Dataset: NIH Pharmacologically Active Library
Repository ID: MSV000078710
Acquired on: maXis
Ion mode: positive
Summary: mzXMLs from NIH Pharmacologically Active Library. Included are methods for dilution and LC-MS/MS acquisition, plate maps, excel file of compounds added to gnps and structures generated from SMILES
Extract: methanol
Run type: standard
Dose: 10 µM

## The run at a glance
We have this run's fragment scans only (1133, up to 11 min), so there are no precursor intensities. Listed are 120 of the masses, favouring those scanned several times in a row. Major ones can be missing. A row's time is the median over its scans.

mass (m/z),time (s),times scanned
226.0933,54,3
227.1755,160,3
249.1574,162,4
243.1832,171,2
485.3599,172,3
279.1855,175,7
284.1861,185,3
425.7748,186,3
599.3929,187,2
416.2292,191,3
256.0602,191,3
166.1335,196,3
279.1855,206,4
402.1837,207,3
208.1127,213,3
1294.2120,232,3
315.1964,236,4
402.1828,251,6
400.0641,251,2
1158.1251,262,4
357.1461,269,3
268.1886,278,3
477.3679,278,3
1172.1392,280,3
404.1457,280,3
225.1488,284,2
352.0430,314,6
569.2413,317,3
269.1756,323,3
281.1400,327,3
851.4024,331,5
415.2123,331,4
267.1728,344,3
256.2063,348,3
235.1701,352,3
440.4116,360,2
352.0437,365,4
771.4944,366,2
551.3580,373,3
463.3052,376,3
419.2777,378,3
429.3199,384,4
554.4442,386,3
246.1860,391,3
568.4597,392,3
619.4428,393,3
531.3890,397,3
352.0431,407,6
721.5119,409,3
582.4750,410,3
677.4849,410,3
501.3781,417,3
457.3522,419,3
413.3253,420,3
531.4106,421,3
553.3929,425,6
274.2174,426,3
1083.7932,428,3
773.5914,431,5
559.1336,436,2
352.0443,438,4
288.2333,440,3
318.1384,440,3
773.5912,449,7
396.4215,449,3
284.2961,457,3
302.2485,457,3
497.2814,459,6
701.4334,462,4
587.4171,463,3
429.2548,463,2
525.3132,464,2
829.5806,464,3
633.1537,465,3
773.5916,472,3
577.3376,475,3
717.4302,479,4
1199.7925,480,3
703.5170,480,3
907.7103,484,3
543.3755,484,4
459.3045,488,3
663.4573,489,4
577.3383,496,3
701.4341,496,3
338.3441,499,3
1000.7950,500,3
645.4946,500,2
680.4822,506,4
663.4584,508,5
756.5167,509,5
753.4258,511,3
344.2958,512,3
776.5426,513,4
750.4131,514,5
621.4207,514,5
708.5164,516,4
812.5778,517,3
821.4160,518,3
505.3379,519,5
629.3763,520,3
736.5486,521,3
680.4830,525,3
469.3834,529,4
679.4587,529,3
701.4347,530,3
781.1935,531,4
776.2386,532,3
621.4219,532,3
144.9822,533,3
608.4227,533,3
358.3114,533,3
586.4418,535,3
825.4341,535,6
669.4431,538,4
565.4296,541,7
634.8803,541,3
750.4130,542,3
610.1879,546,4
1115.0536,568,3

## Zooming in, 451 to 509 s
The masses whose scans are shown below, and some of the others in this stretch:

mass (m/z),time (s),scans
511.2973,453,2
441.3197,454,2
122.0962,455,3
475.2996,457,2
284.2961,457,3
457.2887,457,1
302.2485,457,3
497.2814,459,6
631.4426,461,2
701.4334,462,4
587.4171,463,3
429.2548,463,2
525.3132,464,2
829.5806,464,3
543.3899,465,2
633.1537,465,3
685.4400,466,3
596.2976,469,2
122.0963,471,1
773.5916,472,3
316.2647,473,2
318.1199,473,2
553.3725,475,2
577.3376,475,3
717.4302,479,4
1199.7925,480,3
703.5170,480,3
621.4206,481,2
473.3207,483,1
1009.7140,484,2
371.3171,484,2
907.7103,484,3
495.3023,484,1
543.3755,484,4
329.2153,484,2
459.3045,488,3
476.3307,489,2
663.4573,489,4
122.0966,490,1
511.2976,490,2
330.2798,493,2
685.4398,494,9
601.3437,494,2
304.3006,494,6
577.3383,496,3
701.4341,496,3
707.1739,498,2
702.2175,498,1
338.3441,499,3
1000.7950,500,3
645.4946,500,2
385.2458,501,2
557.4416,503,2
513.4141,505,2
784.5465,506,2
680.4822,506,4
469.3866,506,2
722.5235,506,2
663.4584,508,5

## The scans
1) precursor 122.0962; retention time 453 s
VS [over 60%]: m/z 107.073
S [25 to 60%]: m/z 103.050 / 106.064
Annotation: C8H12N+; most likely C8H11N as [M+H]+. No structure assigned. Estimated probability 0.93.
Structure candidates for C8H11N [M+H]+, most likely first: 2,4,6-Trimethylpyridine, Cc1cc(C)nc(C)c1 0.13 | N,N-Dimethylaniline, CN(C)c1ccccc1 0.06 | not listed 0.81

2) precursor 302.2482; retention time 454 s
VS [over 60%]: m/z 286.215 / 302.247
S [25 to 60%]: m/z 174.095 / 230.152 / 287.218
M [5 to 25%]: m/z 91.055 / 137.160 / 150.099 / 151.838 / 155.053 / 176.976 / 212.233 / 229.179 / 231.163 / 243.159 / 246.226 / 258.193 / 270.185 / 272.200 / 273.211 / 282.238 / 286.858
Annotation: Tentative composition C20H32NO+.

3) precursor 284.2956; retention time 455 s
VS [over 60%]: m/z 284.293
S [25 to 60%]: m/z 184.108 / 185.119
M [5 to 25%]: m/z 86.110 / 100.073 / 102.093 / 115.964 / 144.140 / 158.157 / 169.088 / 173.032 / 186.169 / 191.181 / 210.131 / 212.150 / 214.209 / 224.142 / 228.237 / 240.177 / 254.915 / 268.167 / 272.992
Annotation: Tentative composition C18H38NO+. This scan alone may not settle the call. Much of the strong signal is not assigned to this ion.

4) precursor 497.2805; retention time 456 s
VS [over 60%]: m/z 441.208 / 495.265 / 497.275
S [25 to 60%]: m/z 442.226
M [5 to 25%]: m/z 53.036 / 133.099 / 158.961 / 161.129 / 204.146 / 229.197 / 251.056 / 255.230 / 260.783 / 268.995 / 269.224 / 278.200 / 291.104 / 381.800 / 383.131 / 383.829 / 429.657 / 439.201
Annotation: Tentative composition C28H43NaO4P+. Another ion of the same compound would help confirm this.

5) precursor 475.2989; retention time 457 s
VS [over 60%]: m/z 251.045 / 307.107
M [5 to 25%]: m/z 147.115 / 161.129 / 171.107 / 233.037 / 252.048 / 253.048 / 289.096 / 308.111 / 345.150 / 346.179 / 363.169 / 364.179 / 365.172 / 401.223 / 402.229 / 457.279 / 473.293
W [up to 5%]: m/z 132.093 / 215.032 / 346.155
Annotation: [M+H]+ of C28H43O4P; best candidate, uncertain: bis(2,4-ditert-butylphenyl) hydrogen phosphate, CC(C)(C)c1ccc(OP(=O)(O)Oc2ccc(C(C)(C)C)cc2C(C)(C)C)c(C(C)(C)C)c1. This scan alone may not settle the call. Estimated probability 0.59.
Structure candidates for C28H43O4P [M+H]+, most likely first: bis(2,4-ditert-butylphenyl) hydrogen phosphate, CC(C)(C)c1ccc(OP(=O)(O)Oc2ccc(C(C)(C)C)cc2C(C)(C)C)c(C(C)(C)C)c1 0.59 | not listed 0.41

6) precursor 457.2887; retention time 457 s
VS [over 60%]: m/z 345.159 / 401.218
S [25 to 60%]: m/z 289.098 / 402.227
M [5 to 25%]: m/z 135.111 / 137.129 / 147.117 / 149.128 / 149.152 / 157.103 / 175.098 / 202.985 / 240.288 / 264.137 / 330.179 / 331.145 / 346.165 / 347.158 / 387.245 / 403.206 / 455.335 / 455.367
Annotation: Comes out with scan 5, and together they fit one molecule, C28H43O4P, as [M+H]+ there and [M+H-H2O]+ here. The ion is then C28H42O3P+.

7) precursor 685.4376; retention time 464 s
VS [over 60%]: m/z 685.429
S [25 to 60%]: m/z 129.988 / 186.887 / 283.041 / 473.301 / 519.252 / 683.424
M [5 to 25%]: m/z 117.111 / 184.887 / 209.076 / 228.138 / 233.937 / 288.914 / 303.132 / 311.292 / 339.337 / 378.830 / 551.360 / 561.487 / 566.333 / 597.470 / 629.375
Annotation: Precursor loses C4H8 to 629.375. The ion is C42H63NaO4P+. Another ion of the same compound would help confirm this.

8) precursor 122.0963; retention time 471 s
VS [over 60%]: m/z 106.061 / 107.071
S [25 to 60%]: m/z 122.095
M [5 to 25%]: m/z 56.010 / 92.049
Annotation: Tentative composition C8H12N+. This scan alone may not settle the call. Estimated probability 0.67.
Structure candidates for C8H11N [M+H]+, most likely first: N,N-Dimethylaniline, CN(C)c1ccccc1 0.30 | 2,4,6-Trimethylpyridine, Cc1cc(C)nc(C)c1 0.03 | not listed 0.67

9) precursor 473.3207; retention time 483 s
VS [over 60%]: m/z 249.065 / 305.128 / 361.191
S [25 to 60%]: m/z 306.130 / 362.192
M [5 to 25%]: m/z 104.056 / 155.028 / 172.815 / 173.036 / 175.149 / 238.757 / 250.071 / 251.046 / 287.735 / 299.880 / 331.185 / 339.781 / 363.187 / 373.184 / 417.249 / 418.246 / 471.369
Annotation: C29H46O3P+; most likely C29H45O3P as [M+H]+. No structure assigned. This scan alone may not settle the call. Estimated probability 0.83.
Structure candidates for C29H45O3P [M+H]+, most likely first: CC(C)(C)c1ccc(OP(C)(=O)Oc2ccc(C(C)(C)C)cc2C(C)(C)C)c(C(C)(C)C)c1 0.20 | bis(2,4-ditert-butylphenyl) methyl phosphite, COP(Oc1ccc(C(C)(C)C)cc1C(C)(C)C)Oc1ccc(C(C)(C)C)cc1C(C)(C)C 0.11 | Cc1cc(C(C)(C)C)c(OP(O)Oc2ccc(C(C)(C)C)cc2C(C)(C)C)c(C(C)(C)C)c1 0.09 | not listed 0.60

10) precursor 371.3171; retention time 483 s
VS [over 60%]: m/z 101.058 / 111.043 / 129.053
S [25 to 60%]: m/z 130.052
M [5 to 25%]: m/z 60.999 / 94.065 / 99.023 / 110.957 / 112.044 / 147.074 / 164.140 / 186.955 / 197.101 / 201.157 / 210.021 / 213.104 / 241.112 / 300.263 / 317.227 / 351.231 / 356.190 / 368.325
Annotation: Tentative composition C22H43O4+. Much of the strong signal is not assigned to this ion.

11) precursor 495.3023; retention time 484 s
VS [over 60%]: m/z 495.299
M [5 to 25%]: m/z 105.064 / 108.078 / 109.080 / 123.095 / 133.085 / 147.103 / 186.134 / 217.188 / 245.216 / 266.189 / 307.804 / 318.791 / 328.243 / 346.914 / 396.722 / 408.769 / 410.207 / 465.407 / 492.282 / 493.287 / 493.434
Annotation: Appears at about the same time as scan 9, and together they fit one molecule, C29H45O3P, as [M+H]+ there and [M+Na]+ here. So this ion is probably C29H45NaO3P+.

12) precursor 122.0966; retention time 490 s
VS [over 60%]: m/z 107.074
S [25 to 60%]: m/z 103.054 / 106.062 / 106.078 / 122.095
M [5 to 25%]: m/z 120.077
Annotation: C8H12N+; most likely C8H11N as [M+H]+. No structure assigned. Estimated probability 0.98.
Structure candidates for C8H11N [M+H]+, most likely first: N,N-Dimethylaniline, CN(C)c1ccccc1 0.49 | 2,4-Dimethylaniline, Cc1ccc(N)c(C)c1 0.11 | 3,4-Dimethylaniline, Cc1ccc(N)cc1C 0.09 | not listed 0.31

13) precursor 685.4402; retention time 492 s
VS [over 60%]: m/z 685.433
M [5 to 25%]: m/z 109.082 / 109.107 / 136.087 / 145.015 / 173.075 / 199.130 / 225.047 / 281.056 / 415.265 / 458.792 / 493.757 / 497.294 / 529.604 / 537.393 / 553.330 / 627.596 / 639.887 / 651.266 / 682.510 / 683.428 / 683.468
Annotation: The ion is C42H63NaO4P+. Another ion of the same compound would help confirm this.

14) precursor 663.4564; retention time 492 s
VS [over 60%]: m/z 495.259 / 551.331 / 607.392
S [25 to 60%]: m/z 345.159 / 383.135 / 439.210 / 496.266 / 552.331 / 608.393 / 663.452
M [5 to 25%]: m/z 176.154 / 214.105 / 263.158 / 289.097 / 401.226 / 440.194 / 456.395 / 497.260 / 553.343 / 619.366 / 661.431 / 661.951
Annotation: Precursor loses C4H8 to 607.392. Tentatively Tris(2,4-di-tert-butylphenyl)phosphate, CC(C)(C)c1ccc(OP(=O)(Oc2ccc(C(C)(C)C)cc2C(C)(C)C)Oc2ccc(C(C)(C)C)cc2C(C)(C)C)c(C(C)(C)C)c1 or a related isomer (C42H63O4P, [M+H]+). Estimated probability 0.58. Likely class: Organic phosphoric acids and derivatives.
Structure candidates for C42H63O4P [M+H]+, most likely first: Tris(2,4-di-tert-butylphenyl)phosphate, CC(C)(C)c1ccc(OP(=O)(Oc2ccc(C(C)(C)C)cc2C(C)(C)C)Oc2ccc(C(C)(C)C)cc2C(C)(C)C)c(C(C)(C)C)c1 0.43 | tris(2,6-ditert-butylphenyl) phosphate, CC(C)(C)c1cccc(C(C)(C)C)c1OP(=O)(Oc1c(C(C)(C)C)cccc1C(C)(C)C)Oc1c(C(C)(C)C)cccc1C(C)(C)C 0.08 | tris(2,5-ditert-butylphenyl) phosphate, CC(C)(C)c1ccc(C(C)(C)C)c(OP(=O)(Oc2cc(C(C)(C)C)ccc2C(C)(C)C)Oc2cc(C(C)(C)C)ccc2C(C)(C)C)c1 0.03 | not listed 0.46

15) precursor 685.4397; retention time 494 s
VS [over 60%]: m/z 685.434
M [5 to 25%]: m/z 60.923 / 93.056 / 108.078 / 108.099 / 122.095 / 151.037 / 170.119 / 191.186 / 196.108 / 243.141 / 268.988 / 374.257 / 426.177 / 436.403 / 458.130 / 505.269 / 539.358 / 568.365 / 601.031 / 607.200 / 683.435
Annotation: Tentative composition C42H63NaO4P+. Another ion of the same compound would help confirm this.

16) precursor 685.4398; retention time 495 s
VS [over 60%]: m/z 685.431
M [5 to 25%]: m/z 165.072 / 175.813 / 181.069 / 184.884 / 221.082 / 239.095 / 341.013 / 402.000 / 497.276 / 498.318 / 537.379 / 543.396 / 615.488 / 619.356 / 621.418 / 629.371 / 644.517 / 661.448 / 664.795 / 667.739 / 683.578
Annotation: Precursor loses C4H8 to 629.371, CH2O2 + H2O to 621.418. The ion is C42H63NaO4P+. Another ion of the same compound would help confirm this.

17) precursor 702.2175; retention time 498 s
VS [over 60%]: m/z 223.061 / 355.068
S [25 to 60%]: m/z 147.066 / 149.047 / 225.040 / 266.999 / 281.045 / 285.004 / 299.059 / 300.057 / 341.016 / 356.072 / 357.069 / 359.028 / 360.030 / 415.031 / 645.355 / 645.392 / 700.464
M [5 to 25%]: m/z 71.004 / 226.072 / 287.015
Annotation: Reads as siloxane background ion. This scan alone may not settle the call. Estimated probability 0.92.

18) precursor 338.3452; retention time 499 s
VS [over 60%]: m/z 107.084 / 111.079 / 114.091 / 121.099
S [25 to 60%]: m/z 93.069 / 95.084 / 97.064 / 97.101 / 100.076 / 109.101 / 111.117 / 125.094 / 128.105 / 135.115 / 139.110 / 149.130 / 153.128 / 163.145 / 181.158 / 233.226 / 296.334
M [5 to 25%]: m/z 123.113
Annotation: Precursor loses C2H2O to 296.334. Tentative composition C22H44NO+. This scan alone may not settle the call. Estimated probability 0.82.

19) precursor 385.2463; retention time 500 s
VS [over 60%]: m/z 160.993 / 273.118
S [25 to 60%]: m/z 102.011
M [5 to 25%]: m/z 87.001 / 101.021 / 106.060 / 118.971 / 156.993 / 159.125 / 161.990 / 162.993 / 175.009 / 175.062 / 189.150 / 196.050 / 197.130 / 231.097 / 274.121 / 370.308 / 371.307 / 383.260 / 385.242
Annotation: C19H37N4S2+; most likely C19H36N4S2 as [M+H]+. No structure assigned.

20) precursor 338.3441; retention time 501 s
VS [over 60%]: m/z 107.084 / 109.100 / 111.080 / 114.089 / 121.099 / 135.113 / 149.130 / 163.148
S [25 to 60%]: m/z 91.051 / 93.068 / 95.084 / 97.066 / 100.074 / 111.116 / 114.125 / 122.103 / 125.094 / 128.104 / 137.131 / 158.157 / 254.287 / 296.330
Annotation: Precursor loses C2H2O to 296.330. A weak lead: FA 22:1 amide, C22H43NO, [M+H]+. Estimated probability 0.58.

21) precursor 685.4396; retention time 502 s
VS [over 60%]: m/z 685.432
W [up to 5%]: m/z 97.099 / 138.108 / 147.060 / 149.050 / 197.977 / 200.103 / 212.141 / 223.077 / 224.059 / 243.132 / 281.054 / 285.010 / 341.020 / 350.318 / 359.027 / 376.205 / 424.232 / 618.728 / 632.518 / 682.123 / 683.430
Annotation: The ion is C42H63NaO4P+. Another ion of the same compound would help confirm this.

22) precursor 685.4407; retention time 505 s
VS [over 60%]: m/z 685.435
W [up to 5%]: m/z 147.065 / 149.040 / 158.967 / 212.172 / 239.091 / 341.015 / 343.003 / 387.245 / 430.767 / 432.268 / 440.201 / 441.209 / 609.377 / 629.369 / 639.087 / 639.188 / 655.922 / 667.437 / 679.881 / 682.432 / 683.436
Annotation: Tentative composition C42H63NaO4P+. Another ion of the same compound would help confirm this.

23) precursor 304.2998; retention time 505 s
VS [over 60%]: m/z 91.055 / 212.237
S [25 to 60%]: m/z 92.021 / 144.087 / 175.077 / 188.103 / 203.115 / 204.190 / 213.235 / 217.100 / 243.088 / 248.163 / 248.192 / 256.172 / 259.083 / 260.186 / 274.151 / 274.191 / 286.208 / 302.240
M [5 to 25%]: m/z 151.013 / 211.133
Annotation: Tentative composition C21H38N+. Much of the strong signal is not assigned to this ion.

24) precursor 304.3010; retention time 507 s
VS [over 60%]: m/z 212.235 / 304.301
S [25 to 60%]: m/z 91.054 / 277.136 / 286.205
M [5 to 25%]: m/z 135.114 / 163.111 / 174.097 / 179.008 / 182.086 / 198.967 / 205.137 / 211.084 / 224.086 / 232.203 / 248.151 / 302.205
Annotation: The ion is C21H38N+.

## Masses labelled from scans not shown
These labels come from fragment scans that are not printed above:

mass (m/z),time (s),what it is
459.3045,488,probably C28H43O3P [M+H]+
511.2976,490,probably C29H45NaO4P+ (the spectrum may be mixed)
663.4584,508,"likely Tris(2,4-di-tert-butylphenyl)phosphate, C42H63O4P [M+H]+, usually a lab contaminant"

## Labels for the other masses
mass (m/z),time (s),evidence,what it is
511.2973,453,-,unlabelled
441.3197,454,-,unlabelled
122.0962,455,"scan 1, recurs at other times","probably C8H11N [M+H]+ (perhaps background, or a peak's tail)"
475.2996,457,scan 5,"tentatively bis(2,4-ditert-butylphenyl) hydrogen phosphate, C28H43O4P [M+H]+, usually a lab contaminant"
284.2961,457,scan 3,tentatively C18H38NO+ (the spectrum may be mixed)
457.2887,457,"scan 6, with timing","probably [M+H-H2O]+ of the molecule that gives 475.2996 (C28H43O4P), usually a lab contaminant"
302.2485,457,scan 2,tentatively C20H32NO+
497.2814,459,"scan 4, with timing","probably [M+Na]+ of the molecule that gives 475.2996 (C28H43O4P), usually a lab contaminant"
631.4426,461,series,"likely an ethoxylated polymer, in a series with steps of C2H4O"
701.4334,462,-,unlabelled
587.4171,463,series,"likely an ethoxylated polymer, in a series with steps of C2H4O"
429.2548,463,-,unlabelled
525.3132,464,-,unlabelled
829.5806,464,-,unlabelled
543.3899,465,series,"likely an ethoxylated polymer, in a series with steps of C2H4O"
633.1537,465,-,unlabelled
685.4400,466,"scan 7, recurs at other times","probably C42H63NaO4P+ (perhaps background, or a peak's tail)"
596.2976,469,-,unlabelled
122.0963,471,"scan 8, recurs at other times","tentatively C8H12N+ (perhaps background, or a peak's tail)"
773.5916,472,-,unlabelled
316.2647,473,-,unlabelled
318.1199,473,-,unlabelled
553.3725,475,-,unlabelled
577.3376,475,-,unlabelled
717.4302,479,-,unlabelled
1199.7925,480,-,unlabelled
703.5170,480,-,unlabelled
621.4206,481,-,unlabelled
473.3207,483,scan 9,probably C29H45O3P [M+H]+
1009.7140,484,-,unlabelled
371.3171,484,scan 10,tentatively C22H43O4+ (the spectrum may be mixed)
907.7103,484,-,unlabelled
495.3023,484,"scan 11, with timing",probably [M+Na]+ of the molecule that gives 473.3207 (C29H45O3P)
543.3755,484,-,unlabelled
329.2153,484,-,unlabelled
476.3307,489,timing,probably [M+NH4]+ of the molecule that gives 459.3045 (C28H43O3P)
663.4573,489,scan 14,"tentatively Tris(2,4-di-tert-butylphenyl)phosphate or an isomer, C42H63O4P [M+H]+, usually a lab contaminant"
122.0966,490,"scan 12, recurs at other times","probably C8H11N [M+H]+ (perhaps background, or a peak's tail)"
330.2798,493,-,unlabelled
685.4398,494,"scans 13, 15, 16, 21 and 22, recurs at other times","probably C42H63NaO4P+ (perhaps background, or a peak's tail)"
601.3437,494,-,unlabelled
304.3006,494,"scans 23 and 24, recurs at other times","tentatively C21H38N+ (the spectrum may be mixed) (perhaps background, or a peak's tail)"
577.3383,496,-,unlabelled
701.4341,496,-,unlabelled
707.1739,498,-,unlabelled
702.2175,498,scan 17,probably a siloxane background ion
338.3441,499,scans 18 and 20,"tentatively FA 22:1 amide, C22H43NO [M+H]+, usually a lab contaminant"
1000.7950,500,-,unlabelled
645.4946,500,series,"likely an ethoxylated polymer, in a series with steps of C2H4O"
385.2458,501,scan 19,probably C19H36N4S2 [M+H]+
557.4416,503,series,"likely an ethoxylated polymer, in a series with steps of C2H4O"
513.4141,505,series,"likely an ethoxylated polymer, in a series with steps of C2H4O"
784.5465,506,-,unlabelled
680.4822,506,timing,"probably [M+NH4]+ of the molecule that gives 663.4584 (likely Tris(2,4-di-tert-butylphenyl)phosphate), usually a lab contaminant"
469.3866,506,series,"likely an ethoxylated polymer, in a series with steps of C2H4O"
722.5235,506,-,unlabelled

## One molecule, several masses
- At 457 s, 3 masses probably come from one molecule, tentatively bis(2,4-ditert-butylphenyl) hydrogen phosphate (C28H43O4P), usually a lab contaminant: 475.2996 [M+H]+, 497.2814 [M+Na]+ and 457.2887 [M+H-H2O]+.
- At 483 s, 2 masses probably come from one molecule, C29H45O3P: 473.3207 [M+H]+ and 495.3023 [M+Na]+.
- At 488 s, 2 masses probably come from one molecule, C28H43O3P: 459.3045 [M+H]+ and 476.3307 [M+NH4]+.
- At 508 s, 2 masses probably come from one molecule, likely Tris(2,4-di-tert-butylphenyl)phosphate (C42H63O4P), usually a lab contaminant: 663.4584 [M+H]+ and 680.4822 [M+NH4]+.